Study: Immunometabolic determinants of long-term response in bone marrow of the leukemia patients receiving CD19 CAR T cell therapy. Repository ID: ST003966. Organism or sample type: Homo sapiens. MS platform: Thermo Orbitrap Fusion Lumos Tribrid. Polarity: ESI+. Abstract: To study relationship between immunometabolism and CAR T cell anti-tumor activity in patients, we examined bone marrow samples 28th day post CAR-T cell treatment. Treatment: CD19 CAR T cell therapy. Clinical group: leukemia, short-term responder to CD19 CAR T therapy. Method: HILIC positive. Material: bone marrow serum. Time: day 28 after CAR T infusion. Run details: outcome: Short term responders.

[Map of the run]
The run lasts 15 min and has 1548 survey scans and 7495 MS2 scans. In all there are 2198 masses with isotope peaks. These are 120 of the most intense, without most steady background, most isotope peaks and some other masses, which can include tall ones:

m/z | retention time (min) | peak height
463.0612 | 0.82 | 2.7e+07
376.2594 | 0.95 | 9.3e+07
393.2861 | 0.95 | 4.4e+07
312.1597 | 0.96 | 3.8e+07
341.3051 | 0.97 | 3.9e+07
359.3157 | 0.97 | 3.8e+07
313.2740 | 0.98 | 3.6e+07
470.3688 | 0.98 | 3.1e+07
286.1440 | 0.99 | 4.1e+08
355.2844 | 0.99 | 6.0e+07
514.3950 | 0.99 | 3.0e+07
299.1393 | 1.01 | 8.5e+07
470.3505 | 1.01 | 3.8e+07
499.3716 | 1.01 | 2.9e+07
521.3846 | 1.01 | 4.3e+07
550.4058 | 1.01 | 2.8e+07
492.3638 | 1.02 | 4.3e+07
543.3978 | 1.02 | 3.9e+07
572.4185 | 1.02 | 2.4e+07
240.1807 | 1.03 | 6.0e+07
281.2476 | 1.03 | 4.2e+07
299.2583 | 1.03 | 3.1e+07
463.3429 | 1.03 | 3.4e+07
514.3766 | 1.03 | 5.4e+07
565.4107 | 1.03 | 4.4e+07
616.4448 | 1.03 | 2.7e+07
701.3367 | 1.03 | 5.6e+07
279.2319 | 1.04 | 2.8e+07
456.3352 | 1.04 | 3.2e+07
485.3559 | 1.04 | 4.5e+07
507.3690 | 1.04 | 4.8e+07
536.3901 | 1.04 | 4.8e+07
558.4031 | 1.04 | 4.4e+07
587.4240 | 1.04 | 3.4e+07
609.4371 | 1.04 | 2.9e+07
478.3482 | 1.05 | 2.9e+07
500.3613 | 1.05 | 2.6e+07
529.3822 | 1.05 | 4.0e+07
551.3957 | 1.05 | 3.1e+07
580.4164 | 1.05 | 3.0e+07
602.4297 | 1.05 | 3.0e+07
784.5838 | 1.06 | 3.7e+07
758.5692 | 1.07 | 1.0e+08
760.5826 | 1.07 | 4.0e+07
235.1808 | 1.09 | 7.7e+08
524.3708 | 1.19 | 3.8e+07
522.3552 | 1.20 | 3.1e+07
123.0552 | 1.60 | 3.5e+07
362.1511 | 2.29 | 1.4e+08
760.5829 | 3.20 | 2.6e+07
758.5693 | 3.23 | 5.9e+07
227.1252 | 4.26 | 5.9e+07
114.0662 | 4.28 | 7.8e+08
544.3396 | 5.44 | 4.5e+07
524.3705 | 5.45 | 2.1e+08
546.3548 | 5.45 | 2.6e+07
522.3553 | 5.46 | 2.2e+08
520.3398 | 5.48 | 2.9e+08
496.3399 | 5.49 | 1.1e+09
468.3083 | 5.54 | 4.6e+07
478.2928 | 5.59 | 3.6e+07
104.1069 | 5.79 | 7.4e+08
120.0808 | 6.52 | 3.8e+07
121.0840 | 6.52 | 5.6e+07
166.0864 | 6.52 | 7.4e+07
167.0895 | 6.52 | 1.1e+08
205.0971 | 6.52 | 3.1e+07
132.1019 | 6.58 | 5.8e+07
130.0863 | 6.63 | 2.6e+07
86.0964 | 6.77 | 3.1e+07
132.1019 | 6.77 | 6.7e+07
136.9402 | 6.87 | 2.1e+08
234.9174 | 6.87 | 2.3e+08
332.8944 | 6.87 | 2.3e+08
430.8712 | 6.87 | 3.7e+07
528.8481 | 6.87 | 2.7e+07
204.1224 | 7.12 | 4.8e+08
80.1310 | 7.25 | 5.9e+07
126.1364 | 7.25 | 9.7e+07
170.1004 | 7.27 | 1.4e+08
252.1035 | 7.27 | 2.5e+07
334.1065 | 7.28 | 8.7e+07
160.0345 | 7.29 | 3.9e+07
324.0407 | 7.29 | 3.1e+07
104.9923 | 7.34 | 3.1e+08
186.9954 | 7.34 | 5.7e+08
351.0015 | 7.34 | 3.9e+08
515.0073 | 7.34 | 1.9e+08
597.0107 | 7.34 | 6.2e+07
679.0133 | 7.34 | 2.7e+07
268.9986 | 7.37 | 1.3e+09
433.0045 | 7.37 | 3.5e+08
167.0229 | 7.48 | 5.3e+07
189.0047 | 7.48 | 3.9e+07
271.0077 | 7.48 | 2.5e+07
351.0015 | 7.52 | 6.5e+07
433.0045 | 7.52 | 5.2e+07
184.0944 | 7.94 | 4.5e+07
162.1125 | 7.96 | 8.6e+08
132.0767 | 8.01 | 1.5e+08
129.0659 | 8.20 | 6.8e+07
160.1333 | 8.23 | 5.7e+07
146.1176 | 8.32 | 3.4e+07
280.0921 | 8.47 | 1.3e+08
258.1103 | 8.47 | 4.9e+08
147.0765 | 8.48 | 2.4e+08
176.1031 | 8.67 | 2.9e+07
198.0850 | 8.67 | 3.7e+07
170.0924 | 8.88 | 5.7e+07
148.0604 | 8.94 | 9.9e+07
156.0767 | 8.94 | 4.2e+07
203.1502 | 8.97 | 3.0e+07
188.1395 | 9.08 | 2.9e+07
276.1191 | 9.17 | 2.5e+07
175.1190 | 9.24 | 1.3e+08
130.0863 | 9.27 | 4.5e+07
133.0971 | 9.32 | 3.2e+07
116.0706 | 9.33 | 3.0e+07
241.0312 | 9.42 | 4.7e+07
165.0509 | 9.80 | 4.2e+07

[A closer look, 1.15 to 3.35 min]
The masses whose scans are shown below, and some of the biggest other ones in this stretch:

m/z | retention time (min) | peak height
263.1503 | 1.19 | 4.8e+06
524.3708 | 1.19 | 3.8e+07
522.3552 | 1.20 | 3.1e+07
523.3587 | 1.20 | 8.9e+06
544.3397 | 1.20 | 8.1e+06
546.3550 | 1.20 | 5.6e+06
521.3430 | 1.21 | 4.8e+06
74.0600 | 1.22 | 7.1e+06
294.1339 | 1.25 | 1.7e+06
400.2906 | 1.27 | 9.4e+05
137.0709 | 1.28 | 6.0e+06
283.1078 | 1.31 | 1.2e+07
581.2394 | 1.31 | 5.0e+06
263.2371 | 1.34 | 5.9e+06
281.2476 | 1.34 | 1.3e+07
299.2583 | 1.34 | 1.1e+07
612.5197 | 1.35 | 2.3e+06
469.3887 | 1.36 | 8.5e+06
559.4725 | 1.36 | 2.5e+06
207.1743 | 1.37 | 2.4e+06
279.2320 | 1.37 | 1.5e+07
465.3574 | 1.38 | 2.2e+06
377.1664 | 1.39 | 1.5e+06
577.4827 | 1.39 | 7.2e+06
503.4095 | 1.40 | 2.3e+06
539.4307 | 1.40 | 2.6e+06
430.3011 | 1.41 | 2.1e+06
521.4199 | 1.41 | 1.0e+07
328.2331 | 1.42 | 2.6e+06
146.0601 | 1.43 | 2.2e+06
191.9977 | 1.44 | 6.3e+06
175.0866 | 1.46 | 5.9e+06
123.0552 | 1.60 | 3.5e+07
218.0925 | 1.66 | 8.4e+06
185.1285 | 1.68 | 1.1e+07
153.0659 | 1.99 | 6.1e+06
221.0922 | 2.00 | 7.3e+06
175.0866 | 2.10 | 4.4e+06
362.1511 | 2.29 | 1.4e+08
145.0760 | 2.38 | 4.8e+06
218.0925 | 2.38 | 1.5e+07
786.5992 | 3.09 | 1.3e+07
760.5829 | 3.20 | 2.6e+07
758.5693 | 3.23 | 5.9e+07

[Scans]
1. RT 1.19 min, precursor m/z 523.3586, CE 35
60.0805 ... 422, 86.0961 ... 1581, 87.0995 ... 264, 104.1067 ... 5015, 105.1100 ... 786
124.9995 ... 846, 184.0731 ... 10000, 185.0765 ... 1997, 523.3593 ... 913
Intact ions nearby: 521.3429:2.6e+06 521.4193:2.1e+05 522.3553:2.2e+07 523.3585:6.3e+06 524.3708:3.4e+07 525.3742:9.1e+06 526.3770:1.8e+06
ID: Composition C26H53NO7P+; not identified further. The selected precursor is its M+1 isotope peak.

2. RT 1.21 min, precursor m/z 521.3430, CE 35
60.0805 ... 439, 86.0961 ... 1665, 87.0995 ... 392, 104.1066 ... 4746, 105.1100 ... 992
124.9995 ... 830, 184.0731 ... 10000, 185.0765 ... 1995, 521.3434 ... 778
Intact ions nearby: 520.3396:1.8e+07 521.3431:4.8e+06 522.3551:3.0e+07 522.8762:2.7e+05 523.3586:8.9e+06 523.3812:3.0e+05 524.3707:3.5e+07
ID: Likely the lipid LPC 18:2 (C26H50NO7P, [M+H]+). The selected precursor is its M+1 isotope peak.

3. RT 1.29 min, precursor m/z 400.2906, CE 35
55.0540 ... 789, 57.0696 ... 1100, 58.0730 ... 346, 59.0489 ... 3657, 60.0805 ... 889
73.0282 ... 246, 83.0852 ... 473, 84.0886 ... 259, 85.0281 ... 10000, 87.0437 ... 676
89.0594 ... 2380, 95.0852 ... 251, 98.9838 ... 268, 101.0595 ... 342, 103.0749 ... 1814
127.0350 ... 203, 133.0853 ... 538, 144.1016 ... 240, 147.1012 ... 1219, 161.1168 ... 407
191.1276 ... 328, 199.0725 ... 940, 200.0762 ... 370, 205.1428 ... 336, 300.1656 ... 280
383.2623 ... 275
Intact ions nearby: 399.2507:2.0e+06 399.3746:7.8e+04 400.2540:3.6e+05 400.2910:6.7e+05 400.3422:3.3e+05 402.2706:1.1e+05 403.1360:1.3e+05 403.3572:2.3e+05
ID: Ion C18H42NO8+, likely [M+NH4]+ of C18H38O8; structure open. Likely class: Organooxygen compounds. A better scan would help confirm this. The spectrum may be mixed.
Peaks:
161.1168: C8H17O3+
147.1012: C7H15O3+
133.0853: C6H13O3+
103.0749: C5H11O2+
89.0594: C4H9O2+
87.0437: C4H7O2+
85.0281: C4H5O2+
83.0852: C6H11+
59.0489: C3H7O+
57.0696: C4H9+
55.0540: C4H7+

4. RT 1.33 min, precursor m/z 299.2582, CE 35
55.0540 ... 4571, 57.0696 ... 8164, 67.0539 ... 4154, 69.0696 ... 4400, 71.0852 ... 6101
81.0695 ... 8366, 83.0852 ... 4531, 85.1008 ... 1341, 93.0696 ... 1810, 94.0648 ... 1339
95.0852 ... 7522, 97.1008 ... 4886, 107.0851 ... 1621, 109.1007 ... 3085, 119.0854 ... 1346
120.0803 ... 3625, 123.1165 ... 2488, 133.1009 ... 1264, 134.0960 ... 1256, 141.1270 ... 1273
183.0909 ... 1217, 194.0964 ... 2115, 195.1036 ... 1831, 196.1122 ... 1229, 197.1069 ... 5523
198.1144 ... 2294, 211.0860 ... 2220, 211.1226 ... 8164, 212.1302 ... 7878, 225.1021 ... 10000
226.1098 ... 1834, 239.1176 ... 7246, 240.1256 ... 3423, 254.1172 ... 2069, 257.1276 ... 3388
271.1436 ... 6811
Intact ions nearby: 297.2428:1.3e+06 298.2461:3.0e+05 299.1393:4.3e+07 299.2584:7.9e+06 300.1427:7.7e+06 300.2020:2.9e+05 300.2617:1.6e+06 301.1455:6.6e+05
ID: By mass alone: 141.1270 C9H17O+, 123.1165 C9H15+, 109.1007 C8H13+, 97.1008 C7H13+, 95.0852 C7H11+, 94.0648 C6H8N+, 93.0696 C7H9+, 85.1008 C6H13+, 83.0852 C6H11+, 81.0695 C6H9+, 71.0852 C5H11+, 69.0696 C5H9+, 67.0539 C5H7+, 57.0696 C4H9+, 55.0540 C4H7+. The spectrum may be mixed.

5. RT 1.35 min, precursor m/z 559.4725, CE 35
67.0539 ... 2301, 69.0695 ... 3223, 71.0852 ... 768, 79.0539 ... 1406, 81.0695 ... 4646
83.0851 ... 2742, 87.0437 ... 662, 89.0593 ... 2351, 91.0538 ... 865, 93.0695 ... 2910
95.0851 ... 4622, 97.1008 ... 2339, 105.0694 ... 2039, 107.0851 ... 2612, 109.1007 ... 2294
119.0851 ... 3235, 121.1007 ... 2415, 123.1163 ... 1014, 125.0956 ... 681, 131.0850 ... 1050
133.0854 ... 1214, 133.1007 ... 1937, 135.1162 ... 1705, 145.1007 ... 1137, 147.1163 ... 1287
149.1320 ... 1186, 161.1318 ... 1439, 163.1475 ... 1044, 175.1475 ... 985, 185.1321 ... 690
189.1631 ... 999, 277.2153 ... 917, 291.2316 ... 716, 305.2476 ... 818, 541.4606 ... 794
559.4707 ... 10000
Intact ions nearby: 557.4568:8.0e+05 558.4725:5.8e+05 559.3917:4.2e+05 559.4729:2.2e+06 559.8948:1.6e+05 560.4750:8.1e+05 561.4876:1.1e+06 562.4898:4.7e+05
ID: Ion formula probably C36H63O4+.
Peaks:
559.4707: precursor
541.4606: C36H61O3+ (H2O lost)
291.2316: C19H31O2+
277.2153: C18H29O2+
189.1631: C14H21+
185.1321: C14H17+
175.1475: C13H19+
163.1475: C12H19+
161.1318: C12H17+
149.1320: C11H17+
147.1163: C11H15+
145.1007: C11H13+
135.1162: C10H15+
133.1007: C10H13+
131.0850: C10H11+
125.0956: C8H13O+
123.1163: C9H15+
121.1007: C9H13+
119.0851: C9H11+
109.1007: C8H13+
107.0851: C8H11+
105.0694: C8H9+
97.1008: C7H13+
95.0851: C7H11+
93.0695: C7H9+
91.0538: C7H7+
87.0437: C4H7O2+
83.0851: C6H11+
81.0695: C6H9+
79.0539: C6H7+
71.0852: C5H11+
69.0695: C5H9+
67.0539: C5H7+

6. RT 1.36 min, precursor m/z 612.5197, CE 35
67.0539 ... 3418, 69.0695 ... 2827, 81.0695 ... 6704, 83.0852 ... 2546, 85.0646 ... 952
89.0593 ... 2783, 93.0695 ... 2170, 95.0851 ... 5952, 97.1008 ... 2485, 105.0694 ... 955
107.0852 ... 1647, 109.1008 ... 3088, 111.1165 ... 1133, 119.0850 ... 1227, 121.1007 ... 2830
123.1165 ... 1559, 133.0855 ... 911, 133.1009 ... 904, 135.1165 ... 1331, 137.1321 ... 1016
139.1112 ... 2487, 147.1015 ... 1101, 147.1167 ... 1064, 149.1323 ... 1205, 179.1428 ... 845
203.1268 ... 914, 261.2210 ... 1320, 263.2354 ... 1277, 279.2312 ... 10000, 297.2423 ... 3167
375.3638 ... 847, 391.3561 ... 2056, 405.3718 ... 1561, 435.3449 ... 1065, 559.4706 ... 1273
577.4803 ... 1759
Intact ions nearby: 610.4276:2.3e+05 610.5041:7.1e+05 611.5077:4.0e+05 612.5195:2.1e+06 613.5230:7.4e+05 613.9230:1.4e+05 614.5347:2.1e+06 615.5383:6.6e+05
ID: Likely the lipid FA 36:3;O4 (C36H66O6, [M+NH4]+).
Peaks:
577.4803: C36H65O5+ (H2O + NH3 lost)
559.4706: C36H63O4+ (2 H2O + NH3 lost)
405.3718: C27H49O2+
391.3561: C26H47O2+
297.2423: C18H33O3+
279.2312: C18H31O2+
263.2354: C18H31O+
261.2210: C18H29O+
203.1268: C10H19O4+
179.1428: C12H19O+
149.1323: C11H17+
147.1167: C11H15+
147.1015: C7H15O3+
139.1112: C9H15O+
137.1321: C10H17+
135.1165: C10H15+
133.1009: C10H13+
123.1165: C9H15+
121.1007: C9H13+
119.0850: C9H11+
111.1165: C8H15+
109.1008: C8H13+
107.0852: C8H11+
105.0694: C8H9+
97.1008: C7H13+
95.0851: C7H11+
93.0695: C7H9+
85.0646: C5H9O+
83.0852: C6H11+
81.0695: C6H9+
69.0695: C5H9+
67.0539: C5H7+

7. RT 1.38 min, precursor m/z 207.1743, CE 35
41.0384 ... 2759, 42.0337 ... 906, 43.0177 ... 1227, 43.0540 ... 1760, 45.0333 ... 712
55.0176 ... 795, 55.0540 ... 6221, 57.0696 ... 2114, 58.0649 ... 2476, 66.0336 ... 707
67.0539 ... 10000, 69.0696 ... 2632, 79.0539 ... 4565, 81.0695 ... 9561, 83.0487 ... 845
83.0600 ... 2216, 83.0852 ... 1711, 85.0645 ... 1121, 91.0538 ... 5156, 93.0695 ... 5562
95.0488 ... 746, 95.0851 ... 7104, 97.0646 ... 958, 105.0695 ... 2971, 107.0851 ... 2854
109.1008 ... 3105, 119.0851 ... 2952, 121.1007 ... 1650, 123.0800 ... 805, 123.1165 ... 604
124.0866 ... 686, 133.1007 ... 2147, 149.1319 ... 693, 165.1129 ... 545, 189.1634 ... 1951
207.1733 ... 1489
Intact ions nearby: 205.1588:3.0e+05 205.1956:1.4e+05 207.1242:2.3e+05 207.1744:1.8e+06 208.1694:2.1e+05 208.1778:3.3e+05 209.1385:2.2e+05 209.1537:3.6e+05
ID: Composition C14H23O+; not identified further.
Peaks:
207.1733: precursor
189.1634: C14H21+ (H2O lost)
149.1319: C11H17+ (C3H6O lost)
133.1007: C10H13+ (C4H10O lost)
123.1165: C9H15+ (C5H8O lost)
123.0800: C8H11O+ (C6H12 lost)
121.1007: C9H13+ (C5H10O lost)
119.0851: C9H11+ (C5H12O lost)
109.1008: C8H13+ (C6H10O lost)
107.0851: C8H11+
105.0695: C8H9+
97.0646: C6H9O+
95.0851: C7H11+
95.0488: C6H7O+
93.0695: C7H9+
91.0538: C7H7+
85.0645: C5H9O+
83.0852: C6H11+
83.0487: C5H7O+
81.0695: C6H9+
79.0539: C6H7+
69.0696: C5H9+
67.0539: C5H7+
57.0696: C4H9+
55.0540: C4H7+
55.0176: C3H3O+
45.0333: C2H5O+
43.0540: C3H7+
43.0177: C2H3O+
41.0384: C3H5+

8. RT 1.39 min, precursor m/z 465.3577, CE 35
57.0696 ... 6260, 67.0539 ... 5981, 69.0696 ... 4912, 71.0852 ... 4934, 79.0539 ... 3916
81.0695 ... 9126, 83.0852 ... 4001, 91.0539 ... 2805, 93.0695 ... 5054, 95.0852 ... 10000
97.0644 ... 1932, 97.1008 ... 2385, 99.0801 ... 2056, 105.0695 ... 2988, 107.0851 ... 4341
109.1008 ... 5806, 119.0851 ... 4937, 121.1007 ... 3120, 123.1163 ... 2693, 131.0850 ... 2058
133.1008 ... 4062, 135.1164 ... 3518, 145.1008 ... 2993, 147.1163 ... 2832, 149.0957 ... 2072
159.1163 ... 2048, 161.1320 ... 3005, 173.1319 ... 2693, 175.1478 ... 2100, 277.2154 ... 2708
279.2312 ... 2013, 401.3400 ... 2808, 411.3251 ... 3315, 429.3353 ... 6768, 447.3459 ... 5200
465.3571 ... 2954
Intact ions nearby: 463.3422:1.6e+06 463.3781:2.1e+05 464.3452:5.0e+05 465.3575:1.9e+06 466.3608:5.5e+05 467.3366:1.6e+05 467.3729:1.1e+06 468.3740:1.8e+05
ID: Composition C28H49O5+; not identified further.
Peaks:
465.3571: precursor
447.3459: C28H47O4+ (H2O lost)
429.3353: C28H45O3+ (2 H2O lost)
411.3251: C28H43O2+ (3 H2O lost)
401.3400: C27H45O2+ (CH2O2 + H2O lost)
279.2312: C18H31O2+
277.2154: C18H29O2+
175.1478: C13H19+
173.1319: C13H17+
161.1320: C12H17+
159.1163: C12H15+
149.0957: C10H13O+
147.1163: C11H15+
145.1008: C11H13+
135.1164: C10H15+
133.1008: C10H13+
131.0850: C10H11+
123.1163: C9H15+
121.1007: C9H13+
119.0851: C9H11+
109.1008: C8H13+
107.0851: C8H11+
105.0695: C8H9+
99.0801: C6H11O+
97.1008: C7H13+
97.0644: C6H9O+
95.0852: C7H11+
93.0695: C7H9+
91.0539: C7H7+
83.0852: C6H11+
81.0695: C6H9+
79.0539: C6H7+
71.0852: C5H11+
69.0696: C5H9+
67.0539: C5H7+
57.0696: C4H9+

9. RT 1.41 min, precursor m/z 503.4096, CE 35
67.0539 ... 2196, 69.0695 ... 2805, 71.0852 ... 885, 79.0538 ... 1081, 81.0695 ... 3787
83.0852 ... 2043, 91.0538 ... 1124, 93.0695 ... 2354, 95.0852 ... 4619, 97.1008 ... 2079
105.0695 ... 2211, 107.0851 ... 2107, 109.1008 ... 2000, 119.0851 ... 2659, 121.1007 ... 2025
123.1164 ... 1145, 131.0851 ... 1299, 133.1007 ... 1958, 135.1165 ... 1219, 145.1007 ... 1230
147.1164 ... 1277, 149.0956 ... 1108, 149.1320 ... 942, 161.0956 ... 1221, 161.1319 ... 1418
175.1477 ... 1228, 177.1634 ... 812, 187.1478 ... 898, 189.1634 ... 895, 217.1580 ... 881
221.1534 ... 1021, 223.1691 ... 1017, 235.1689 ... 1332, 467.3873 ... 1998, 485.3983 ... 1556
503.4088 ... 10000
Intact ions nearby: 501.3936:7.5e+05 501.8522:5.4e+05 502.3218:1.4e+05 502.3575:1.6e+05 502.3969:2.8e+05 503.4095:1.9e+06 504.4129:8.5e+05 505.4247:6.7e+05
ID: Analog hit: Panaxatriol | CC1(C)CCCC(C)(C2CCC3(C)C2C(O)CC2C4(C)CCC(O)C(C)(C)C4C(O)CC23C)O1 | [M+H-H2O]+ | delta +44.0262 | +C2H4O. 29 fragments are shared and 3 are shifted. Ion formula C32H55O4+. The scaffold is a hypothesis.
Peaks:
503.4088: precursor
485.3983: C32H53O3+ (H2O lost)
467.3873: C32H51O2+ (2 H2O lost)
217.1580: C15H21O+
189.1634: C14H21+
187.1478: C14H19+
177.1634: C13H21+
175.1477: C13H19+
161.1319: C12H17+
149.1320: C11H17+
149.0956: C10H13O+
147.1164: C11H15+
145.1007: C11H13+
135.1165: C10H15+
133.1007: C10H13+
131.0851: C10H11+
123.1164: C9H15+
121.1007: C9H13+
119.0851: C9H11+
109.1008: C8H13+
107.0851: C8H11+
105.0695: C8H9+
95.0852: C7H11+
93.0695: C7H9+
91.0538: C7H7+
83.0852: C6H11+
81.0695: C6H9+
79.0538: C6H7+
69.0695: C5H9+
67.0539: C5H7+

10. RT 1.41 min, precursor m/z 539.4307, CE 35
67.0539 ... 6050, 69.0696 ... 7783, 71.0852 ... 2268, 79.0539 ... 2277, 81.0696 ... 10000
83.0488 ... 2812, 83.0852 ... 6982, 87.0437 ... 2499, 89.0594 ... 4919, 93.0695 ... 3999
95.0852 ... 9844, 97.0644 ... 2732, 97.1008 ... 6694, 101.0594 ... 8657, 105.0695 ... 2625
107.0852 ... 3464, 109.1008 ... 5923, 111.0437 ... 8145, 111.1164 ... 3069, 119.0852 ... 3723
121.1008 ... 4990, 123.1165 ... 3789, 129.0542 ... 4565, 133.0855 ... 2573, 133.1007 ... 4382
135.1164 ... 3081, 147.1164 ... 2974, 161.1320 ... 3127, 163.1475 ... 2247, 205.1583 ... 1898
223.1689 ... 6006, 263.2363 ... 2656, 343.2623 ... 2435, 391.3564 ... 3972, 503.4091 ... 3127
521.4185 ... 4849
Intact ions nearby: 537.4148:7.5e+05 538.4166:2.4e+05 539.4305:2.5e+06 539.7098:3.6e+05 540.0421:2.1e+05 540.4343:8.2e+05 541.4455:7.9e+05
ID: Mass differences fit H2O to 521.4185, 2 H2O to 503.4091. By mass alone: 163.1475 C12H19+, 161.1320 C12H17+, 147.1164 C11H15+, 135.1164 C10H15+, 133.1007 C10H13+, 133.0855 C6H13O3+, 129.0542 C6H9O3+, 123.1165 C9H15+, 121.1008 C9H13+, 119.0852 C9H11+, 111.1164 C8H15+, 111.0437 C6H7O2+, 109.1008 C8H13+, 107.0852 C8H11+, 105.0695 C8H9+, 101.0594 C5H9O2+, 97.1008 C7H13+, 97.0644 C6H9O+, 95.0852 C7H11+, 93.0695 C7H9+, 89.0594 C4H9O2+, 87.0437 C4H7O2+, 83.0852 C6H11+, 83.0488 C5H7O+, 81.0696 C6H9+, 79.0539 C6H7+, 71.0852 C5H11+, 69.0696 C5H9+, 67.0539 C5H7+.

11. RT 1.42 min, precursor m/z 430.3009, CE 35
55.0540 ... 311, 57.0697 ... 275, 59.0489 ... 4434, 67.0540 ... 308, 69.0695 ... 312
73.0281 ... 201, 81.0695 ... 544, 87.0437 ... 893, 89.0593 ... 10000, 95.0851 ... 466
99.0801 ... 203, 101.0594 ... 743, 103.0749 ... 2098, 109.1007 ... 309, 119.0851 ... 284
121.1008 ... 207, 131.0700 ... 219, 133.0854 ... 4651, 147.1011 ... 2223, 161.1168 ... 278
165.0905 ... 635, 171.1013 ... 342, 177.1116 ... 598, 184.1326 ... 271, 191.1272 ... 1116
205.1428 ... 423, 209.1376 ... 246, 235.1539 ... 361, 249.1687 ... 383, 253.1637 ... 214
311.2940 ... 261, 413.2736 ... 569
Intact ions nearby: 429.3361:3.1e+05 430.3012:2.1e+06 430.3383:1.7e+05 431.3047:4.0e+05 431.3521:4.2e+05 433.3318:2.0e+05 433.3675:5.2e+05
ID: Ion C19H44NO9+, likely [M+NH4]+ of C19H40O9; structure open.
Peaks:
413.2736: C19H41O9+ (NH3 lost)
205.1428: C10H21O4+
191.1272: C9H19O4+
177.1116: C8H17O4+
165.0905: C10H13O2+
147.1011: C7H15O3+
133.0854: C6H13O3+
103.0749: C5H11O2+
101.0594: C5H9O2+
95.0851: C7H11+
89.0593: C4H9O2+
87.0437: C4H7O2+
81.0695: C6H9+
59.0489: C3H7O+

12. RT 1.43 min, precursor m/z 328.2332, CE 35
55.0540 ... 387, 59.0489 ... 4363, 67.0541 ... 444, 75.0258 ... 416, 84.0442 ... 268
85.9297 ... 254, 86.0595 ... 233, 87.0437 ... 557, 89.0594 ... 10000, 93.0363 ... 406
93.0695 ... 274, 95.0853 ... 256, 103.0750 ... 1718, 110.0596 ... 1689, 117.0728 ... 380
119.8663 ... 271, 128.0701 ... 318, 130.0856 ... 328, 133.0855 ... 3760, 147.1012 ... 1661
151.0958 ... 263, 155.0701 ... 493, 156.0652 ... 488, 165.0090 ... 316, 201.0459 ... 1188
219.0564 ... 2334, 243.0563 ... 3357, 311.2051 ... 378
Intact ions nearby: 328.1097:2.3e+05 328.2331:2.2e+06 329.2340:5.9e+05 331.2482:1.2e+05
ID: Ion C14H34NO7+, likely [M+NH4]+ of C14H30O7; structure open.
Peaks:
156.0652: C7H10NO3+
155.0701: C8H11O3+
147.1012: C7H15O3+
133.0855: C6H13O3+
103.0750: C5H11O2+
89.0594: C4H9O2+
87.0437: C4H7O2+
67.0541: C5H7+
59.0489: C3H7O+
Ranked candidates for C14H30O7 [M+NH4]+:
COCCOCCOCCOCCOCCOCCOC (21%)
COCCOCCOCCOCCCOCCOCCO (16%)
OCCOCCOCCCOCCCOCCOCCO (7%)
not listed (56%)

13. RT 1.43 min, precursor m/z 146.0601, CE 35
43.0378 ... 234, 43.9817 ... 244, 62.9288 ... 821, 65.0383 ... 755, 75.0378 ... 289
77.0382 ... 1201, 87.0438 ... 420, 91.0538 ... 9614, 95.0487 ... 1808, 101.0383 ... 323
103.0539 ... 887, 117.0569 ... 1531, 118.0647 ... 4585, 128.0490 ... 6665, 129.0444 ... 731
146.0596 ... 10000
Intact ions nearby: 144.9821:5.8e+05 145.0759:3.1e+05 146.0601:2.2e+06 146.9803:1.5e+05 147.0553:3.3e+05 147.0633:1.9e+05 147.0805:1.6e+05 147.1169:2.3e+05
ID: Composition C9H8NO+; not identified further.
Peaks:
146.0596: precursor
128.0490: C9H6N+ (H2O lost)
118.0647: C8H8N+ (CO lost)
117.0569: C8H7N+•
103.0539: C8H7+ (HNCO lost)
91.0538: C7H7+ (C2HNO lost)
77.0382: C6H5+ (C3H3NO lost)
65.0383: C5H5+ (C4H3NO lost)

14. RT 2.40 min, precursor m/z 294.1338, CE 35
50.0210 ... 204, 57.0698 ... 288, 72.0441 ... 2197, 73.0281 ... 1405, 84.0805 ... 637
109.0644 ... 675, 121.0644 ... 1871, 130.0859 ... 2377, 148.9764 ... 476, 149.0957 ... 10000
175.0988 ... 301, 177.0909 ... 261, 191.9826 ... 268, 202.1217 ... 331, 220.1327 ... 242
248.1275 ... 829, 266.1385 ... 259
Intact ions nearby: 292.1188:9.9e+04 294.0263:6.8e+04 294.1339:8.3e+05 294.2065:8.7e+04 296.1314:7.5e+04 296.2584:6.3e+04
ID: Ion C15H20NO5+, likely [M+H]+ of C15H19NO5; structure open.
Peaks:
248.1275: C14H18NO3+ (CH2O2 lost)
149.0957: C10H13O+
130.0859: C6H12NO2+
121.0644: C8H9O+
109.0644: C7H9O+
84.0805: C5H10N+
73.0281: C3H5O2+
72.0441: C3H6NO+

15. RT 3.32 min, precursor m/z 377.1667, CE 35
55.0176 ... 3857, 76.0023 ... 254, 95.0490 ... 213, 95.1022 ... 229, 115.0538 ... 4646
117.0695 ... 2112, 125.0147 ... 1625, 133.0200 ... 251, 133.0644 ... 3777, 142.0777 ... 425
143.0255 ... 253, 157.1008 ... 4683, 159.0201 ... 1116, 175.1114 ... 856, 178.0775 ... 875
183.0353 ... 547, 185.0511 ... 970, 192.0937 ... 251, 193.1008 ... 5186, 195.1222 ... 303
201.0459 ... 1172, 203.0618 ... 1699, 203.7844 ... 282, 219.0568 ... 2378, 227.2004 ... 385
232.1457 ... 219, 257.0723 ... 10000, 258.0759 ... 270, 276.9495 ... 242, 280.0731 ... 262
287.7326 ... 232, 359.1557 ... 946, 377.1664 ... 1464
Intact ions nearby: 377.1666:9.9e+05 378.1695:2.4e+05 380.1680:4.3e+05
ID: Ion formula probably C24H26O2P+.

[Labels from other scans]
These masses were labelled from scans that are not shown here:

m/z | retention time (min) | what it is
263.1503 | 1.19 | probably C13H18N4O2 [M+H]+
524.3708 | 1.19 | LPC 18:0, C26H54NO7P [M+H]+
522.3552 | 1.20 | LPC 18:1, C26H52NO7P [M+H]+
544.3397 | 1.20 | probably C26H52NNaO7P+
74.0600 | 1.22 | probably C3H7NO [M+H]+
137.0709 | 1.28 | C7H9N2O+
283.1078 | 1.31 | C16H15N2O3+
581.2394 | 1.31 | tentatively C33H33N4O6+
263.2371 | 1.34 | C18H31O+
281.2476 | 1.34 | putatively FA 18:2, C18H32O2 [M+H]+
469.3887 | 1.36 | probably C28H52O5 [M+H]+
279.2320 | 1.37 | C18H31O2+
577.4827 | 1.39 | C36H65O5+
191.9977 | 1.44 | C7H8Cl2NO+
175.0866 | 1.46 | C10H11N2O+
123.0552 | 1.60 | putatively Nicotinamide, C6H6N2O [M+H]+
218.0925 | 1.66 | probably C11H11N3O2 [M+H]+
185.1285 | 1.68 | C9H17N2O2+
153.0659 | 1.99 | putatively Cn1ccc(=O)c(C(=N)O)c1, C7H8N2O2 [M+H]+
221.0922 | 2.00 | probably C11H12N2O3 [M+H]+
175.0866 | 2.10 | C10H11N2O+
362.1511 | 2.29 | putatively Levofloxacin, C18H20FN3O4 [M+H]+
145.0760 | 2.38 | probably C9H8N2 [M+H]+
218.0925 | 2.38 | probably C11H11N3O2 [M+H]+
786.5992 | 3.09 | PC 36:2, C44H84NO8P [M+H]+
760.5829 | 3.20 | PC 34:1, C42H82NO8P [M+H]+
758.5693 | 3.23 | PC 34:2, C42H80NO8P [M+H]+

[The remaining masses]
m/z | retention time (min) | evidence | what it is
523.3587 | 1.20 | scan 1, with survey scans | probably an isotope peak of 522.3552
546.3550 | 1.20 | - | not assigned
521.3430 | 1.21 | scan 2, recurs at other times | perhaps an isotope peak of C26H51NO7P+ (perhaps background, or a peak's tail)
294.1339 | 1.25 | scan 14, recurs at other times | probably C15H19NO5 [M+H]+ (perhaps background, or a peak's tail)
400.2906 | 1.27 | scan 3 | probably C18H38O8 [M+NH4]+ (the spectrum may be mixed), in a PEG-type series, so probably a contaminant
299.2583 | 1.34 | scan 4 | not assigned
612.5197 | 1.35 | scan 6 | likely FA 36:3;O4, C36H66O6 [M+NH4]+
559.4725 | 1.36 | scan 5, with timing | probably [M+H-2H2O]+ of the molecule that gives 612.5197 (likely FA 36:3;O4)
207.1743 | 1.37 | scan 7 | C14H23O+
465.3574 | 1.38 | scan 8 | C28H49O5+
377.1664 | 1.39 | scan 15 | tentatively C24H26O2P+
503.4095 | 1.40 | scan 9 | C32H55O4+
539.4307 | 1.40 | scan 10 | not assigned
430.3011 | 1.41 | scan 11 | probably C19H40O9 [M+NH4]+, in a PEG-type series, so probably a contaminant
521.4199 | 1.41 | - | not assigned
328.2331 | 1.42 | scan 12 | probably C14H30O7 [M+NH4]+, in a PEG-type series, so probably a contaminant
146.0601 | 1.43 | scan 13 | C9H8NO+

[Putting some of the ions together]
- At 1.35 min, 2 masses probably come from one molecule, likely FA 36:3;O4 (C36H66O6): 612.5197 [M+NH4]+ and 559.4725 [M+H-2H2O]+.